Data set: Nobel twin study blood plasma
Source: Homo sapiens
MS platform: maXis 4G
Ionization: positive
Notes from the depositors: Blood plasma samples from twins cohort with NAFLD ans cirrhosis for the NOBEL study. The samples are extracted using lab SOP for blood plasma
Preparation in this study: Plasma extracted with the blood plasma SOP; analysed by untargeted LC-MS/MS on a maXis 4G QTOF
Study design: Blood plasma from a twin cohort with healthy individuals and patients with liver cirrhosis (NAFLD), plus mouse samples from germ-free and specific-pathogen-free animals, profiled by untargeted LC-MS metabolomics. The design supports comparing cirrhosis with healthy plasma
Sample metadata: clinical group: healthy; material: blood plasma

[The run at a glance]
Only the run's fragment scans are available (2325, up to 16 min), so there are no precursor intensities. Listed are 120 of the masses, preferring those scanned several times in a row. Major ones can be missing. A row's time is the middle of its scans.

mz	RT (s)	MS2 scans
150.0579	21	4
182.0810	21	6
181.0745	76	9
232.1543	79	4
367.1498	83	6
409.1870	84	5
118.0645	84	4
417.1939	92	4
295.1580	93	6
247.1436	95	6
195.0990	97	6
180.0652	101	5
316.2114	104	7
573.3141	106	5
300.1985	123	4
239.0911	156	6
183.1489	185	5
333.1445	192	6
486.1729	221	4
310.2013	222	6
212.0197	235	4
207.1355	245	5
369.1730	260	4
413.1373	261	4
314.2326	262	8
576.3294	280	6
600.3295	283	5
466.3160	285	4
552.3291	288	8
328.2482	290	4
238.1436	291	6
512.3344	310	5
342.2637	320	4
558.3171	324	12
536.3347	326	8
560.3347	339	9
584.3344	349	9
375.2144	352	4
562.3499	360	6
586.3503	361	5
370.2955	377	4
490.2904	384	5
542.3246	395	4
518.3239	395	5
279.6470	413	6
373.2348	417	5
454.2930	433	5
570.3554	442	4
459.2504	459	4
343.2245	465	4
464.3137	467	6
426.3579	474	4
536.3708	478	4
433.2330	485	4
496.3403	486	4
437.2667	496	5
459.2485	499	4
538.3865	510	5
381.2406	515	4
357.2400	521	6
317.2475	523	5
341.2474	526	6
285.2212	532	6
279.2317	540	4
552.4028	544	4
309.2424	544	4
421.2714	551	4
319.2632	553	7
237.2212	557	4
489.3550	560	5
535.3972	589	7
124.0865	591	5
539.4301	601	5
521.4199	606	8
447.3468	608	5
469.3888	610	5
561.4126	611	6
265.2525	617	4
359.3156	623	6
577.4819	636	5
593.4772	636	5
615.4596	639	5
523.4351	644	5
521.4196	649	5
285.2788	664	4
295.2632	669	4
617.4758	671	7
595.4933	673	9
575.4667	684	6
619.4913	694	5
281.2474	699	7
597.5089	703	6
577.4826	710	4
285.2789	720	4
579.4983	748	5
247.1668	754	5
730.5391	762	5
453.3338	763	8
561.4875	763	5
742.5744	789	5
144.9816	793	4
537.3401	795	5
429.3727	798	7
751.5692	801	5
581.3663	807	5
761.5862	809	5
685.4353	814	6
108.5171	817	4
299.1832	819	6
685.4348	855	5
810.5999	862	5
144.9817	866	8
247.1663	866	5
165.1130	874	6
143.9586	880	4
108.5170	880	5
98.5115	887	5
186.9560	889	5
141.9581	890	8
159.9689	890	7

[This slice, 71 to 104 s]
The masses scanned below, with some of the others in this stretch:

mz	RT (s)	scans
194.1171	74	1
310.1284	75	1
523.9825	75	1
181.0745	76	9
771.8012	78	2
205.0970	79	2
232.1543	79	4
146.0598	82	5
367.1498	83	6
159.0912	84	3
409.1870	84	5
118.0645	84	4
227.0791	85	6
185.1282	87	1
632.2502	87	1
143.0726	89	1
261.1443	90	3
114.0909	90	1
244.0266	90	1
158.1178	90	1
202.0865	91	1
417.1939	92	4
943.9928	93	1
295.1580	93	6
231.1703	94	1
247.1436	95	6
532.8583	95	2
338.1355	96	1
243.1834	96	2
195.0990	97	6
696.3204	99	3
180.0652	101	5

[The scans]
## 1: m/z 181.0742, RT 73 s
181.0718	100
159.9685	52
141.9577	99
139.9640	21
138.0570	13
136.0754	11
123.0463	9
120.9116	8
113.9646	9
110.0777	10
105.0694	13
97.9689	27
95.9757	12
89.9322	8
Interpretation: Reads as inorganic or metal-containing ion. This scan alone may not settle the call. Estimated probability 0.78.

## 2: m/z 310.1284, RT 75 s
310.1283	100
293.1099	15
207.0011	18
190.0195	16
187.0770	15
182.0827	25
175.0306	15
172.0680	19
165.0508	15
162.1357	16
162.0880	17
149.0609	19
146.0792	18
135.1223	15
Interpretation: Ion formula C15H20NO6+; adduct and structure open. This scan alone may not settle the call. Much of the strong signal is not assigned to this ion.

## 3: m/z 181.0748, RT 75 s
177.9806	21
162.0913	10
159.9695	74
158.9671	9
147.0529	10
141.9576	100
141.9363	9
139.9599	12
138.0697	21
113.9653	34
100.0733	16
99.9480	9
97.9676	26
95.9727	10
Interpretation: Reads as inorganic or metal-containing ion. Estimated probability 0.80.

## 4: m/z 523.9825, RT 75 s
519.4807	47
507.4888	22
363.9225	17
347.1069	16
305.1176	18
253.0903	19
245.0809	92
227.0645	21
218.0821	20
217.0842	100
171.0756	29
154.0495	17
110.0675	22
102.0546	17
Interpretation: Small ions: 171.0756 C7H11N2O3+, 154.0495 C7H8NO3+, 102.0546 C4H8NO2+.

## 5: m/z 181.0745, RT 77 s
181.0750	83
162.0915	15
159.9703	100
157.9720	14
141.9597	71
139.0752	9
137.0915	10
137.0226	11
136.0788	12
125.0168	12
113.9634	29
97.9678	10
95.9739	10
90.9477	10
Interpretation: Reads as inorganic or metal-containing ion. This scan alone may not settle the call. Estimated probability 0.76.

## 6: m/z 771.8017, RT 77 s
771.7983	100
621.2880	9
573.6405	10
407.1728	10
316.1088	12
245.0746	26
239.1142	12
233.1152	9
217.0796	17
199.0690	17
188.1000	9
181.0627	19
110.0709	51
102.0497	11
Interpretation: Small ions: 110.0709 C5H8N3+.

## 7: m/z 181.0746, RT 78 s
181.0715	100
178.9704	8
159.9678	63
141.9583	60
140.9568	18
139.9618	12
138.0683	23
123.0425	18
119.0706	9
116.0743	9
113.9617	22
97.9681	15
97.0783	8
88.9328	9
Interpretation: Reads as inorganic or metal-containing ion. This scan alone may not settle the call. Estimated probability 0.60.

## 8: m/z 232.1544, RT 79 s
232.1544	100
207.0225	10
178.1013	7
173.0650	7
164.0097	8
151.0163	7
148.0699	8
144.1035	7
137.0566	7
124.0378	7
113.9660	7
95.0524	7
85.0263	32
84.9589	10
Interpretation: Ion formula C11H22NO4+; adduct and structure open. This scan alone may not settle the call.

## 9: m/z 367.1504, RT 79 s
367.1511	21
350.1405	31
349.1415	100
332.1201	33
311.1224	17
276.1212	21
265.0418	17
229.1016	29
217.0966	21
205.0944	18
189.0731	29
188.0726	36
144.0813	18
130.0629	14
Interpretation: Ion formula probably C17H23N2O7+. This scan alone may not settle the call.

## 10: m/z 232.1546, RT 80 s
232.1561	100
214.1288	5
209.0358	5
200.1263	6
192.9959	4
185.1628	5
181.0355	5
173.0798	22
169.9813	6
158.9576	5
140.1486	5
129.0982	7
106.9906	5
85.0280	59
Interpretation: Tentative formulas, best first: C11H22NO4+ 0.12. Precursor loses C3H9N to 173.0798. Small ions: 85.0280 C4H5O2+.

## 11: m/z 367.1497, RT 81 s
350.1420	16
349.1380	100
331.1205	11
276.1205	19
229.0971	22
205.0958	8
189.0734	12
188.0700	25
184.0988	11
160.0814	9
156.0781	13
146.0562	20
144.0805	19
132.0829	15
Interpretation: Ion formula probably C17H23N2O7+. This scan alone may not settle the call. Estimated probability 0.77.
Annotated peaks: 144.0805: C10H10N+; 184.0988: C12H12N2+•; 188.0700: C11H10NO2+; 205.0958: C11H13N2O2+; 229.0971: C13H13N2O2+; 349.1380: C17H21N2O6+ (H2O lost)

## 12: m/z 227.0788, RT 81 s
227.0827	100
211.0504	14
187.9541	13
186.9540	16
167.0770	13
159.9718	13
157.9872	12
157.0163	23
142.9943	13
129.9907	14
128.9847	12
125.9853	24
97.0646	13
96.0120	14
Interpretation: Small ions: 97.0646 C6H9O+.

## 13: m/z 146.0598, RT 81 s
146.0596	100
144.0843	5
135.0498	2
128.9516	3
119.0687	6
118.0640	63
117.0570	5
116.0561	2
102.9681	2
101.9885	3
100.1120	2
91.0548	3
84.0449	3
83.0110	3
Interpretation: Ion formula C9H8NO+; adduct and structure open. This scan alone may not settle the call. Estimated probability 0.97.
Annotated peaks: 91.0548: C7H7+ (C2HNO lost); 118.0640: C8H8N+ (CO lost); 146.0596: precursor

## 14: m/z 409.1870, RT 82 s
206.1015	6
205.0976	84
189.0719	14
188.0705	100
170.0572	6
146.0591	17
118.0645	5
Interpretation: Ion formula C22H25N4O4+; adduct and structure open. This scan alone may not settle the call. Estimated probability 0.95.
Annotated peaks: 118.0645: C8H8N+; 146.0591: C9H8NO+; 188.0705: C11H10NO2+

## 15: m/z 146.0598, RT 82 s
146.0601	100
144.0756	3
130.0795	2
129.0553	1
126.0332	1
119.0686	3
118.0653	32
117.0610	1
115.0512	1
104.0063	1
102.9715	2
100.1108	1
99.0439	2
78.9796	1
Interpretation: Ion formula C9H8NO+; adduct and structure open. This scan alone may not settle the call. Estimated probability 0.98.
Annotated peaks: 118.0653: C8H8N+ (CO lost); 146.0601: precursor

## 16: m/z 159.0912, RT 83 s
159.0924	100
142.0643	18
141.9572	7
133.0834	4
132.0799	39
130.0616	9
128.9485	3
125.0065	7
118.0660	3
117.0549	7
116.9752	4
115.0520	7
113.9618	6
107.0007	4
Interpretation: Likely formula C10H10N2 ([M+H]+, ion C10H11N2+). This scan alone may not settle the call. Estimated probability 0.78.
Annotated peaks: 132.0799: C9H10N+ (HCN lost); 142.0643: C10H8N+ (NH3 lost); 159.0924: precursor
Candidates for C10H10N2 [M+H]+, with the chance of each: 1,2,3,4-tetrahydropyrrolo[2,3-b]indole, c1ccc2c3c([nH]c2c1)NCC3 (0.31); 2-(1H-indol-3-yl)ethanimine, N=CCc1c[nH]c2ccccc12 (0.05); none of these (0.64)

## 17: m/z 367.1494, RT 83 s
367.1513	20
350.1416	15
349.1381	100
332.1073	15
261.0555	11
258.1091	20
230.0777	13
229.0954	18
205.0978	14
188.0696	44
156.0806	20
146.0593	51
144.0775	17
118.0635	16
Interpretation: Likely formula C17H22N2O7 ([M+H]+, ion C17H23N2O7+). Estimated probability 0.77.
Annotated peaks: 146.0593: C9H8NO+; 156.0806: C11H10N+; 188.0696: C11H10NO2+; 229.0954: C13H13N2O2+; 230.0777: C10H14O6+•; 258.1091: C12H18O6+•; 349.1381: C17H21N2O6+ (H2O lost); 367.1513: precursor
Candidates for C17H22N2O7 [M+H]+, with the chance of each: 1-beta-D-Glucopyranosyl-L-tryptophan, NC(Cc1cn(C2OC(CO)C(O)C(O)C2O)c2ccccc12)C(=O)O (0.15); none of these (0.85)

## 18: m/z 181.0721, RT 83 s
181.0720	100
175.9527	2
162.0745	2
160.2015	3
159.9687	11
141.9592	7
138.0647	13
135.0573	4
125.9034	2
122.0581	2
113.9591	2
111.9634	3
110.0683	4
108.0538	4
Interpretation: [M+H]+ of C7H8N4O2; a weak lead is Theobromine, Cn1cnc2c1c(=O)[nH]c(=O)n2C or something close to it.

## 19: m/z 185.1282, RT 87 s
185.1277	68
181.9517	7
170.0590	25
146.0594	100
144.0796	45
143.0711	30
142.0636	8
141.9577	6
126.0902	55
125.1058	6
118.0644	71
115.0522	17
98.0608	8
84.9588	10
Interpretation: Ion formula C9H17N2O2+; adduct and structure open. Much of the strong signal is not assigned to this ion.

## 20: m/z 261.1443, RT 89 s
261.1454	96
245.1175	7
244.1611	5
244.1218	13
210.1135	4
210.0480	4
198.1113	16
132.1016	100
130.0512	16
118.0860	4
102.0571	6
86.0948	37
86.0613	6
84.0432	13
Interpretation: Precursor loses C5H7NO3 to 132.1016. Small ions: 132.1016 C6H14NO2+.

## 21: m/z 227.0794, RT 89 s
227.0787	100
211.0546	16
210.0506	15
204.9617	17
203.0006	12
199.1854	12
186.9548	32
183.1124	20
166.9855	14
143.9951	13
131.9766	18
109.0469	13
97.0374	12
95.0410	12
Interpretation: Unknown.

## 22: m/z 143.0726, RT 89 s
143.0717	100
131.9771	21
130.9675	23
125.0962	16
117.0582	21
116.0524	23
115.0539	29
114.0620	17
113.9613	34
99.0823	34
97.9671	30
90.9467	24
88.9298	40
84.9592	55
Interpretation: Precursor loses CO2 to 99.0823. Small ions: 115.0539 C9H7+.

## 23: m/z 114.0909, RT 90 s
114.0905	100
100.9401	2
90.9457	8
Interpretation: Ion formula probably C6H12NO+. This scan alone may not settle the call.

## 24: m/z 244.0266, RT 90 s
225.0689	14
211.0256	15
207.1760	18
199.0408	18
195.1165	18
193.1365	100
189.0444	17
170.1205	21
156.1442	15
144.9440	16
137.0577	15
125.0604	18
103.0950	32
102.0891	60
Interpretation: Not annotated.

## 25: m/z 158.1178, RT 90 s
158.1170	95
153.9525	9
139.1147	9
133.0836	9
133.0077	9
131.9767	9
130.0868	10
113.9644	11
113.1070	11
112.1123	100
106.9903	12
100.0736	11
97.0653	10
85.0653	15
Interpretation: Ion formula probably C8H16NO2+. Estimated probability 0.75.
Annotated peaks: 85.0653: C5H9O+ (C3H7NO lost); 97.0653: C6H9O+ (C2H7NO lost); 112.1123: C7H14N+ (CH2O2 lost); 158.1170: precursor

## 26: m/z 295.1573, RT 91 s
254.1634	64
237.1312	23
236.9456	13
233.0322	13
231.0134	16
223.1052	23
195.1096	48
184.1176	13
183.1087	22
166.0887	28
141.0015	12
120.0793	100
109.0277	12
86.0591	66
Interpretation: Unassigned.

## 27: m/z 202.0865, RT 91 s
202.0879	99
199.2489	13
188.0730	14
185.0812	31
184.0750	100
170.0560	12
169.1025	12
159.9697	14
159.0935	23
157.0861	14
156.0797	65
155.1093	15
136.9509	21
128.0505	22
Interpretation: Precursor loses H2O to 184.0750, CH2O2 to 156.0797. Small ions: 156.0797 C11H10N+.

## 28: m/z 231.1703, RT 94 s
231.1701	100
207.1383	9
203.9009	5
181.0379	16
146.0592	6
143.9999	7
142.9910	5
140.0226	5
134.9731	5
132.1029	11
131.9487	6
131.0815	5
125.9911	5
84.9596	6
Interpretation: Ion formula C11H23N2O3+; adduct and structure open. This scan alone may not settle the call.

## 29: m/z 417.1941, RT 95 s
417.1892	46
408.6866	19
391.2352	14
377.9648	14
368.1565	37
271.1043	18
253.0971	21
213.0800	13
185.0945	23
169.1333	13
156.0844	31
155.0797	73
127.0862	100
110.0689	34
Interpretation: Small ions: 169.1333 C9H17N2O+, 127.0862 C6H11N2O+.

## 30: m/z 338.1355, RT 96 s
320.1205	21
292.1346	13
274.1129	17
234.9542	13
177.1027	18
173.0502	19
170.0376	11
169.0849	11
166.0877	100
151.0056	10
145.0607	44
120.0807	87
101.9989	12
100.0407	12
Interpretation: Small ions: 145.0607 C5H9N2O3+, 120.0807 C8H10N+.

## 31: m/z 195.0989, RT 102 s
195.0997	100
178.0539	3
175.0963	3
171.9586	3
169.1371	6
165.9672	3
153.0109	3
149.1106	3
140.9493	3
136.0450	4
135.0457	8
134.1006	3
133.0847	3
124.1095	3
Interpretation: Ion formula probably C9H16NaO3+. This scan alone may not settle the call.

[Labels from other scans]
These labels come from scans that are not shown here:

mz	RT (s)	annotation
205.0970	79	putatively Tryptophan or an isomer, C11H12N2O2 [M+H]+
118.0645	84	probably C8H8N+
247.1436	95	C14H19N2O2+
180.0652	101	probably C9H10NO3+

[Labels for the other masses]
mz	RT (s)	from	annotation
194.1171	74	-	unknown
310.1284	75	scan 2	probably C15H20NO6+ (the spectrum may be mixed)
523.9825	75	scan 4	unknown
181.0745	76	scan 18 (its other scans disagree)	tentatively Theobromine or an isomer, C7H8N4O2 [M+H]+
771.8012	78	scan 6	unknown
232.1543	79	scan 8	probably C11H22NO4+
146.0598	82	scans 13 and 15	probably C9H8NO+
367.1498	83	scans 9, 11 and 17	probably C17H22N2O7 [M+H]+
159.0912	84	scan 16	probably C10H10N2 [M+H]+
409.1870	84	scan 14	probably C22H25N4O4+
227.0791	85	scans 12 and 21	unknown
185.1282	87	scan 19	probably C9H17N2O2+ (the spectrum may be mixed)
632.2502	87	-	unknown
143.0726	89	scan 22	unknown
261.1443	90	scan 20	unknown
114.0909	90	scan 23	tentatively C6H12NO+
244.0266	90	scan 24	unknown
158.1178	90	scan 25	tentatively C8H16NO2+
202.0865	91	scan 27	unknown
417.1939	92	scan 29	unknown
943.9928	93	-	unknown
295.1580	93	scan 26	unknown
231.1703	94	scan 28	probably C11H23N2O3+
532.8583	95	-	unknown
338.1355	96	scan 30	unknown
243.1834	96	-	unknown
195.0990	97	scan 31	tentatively C9H16NaO3+
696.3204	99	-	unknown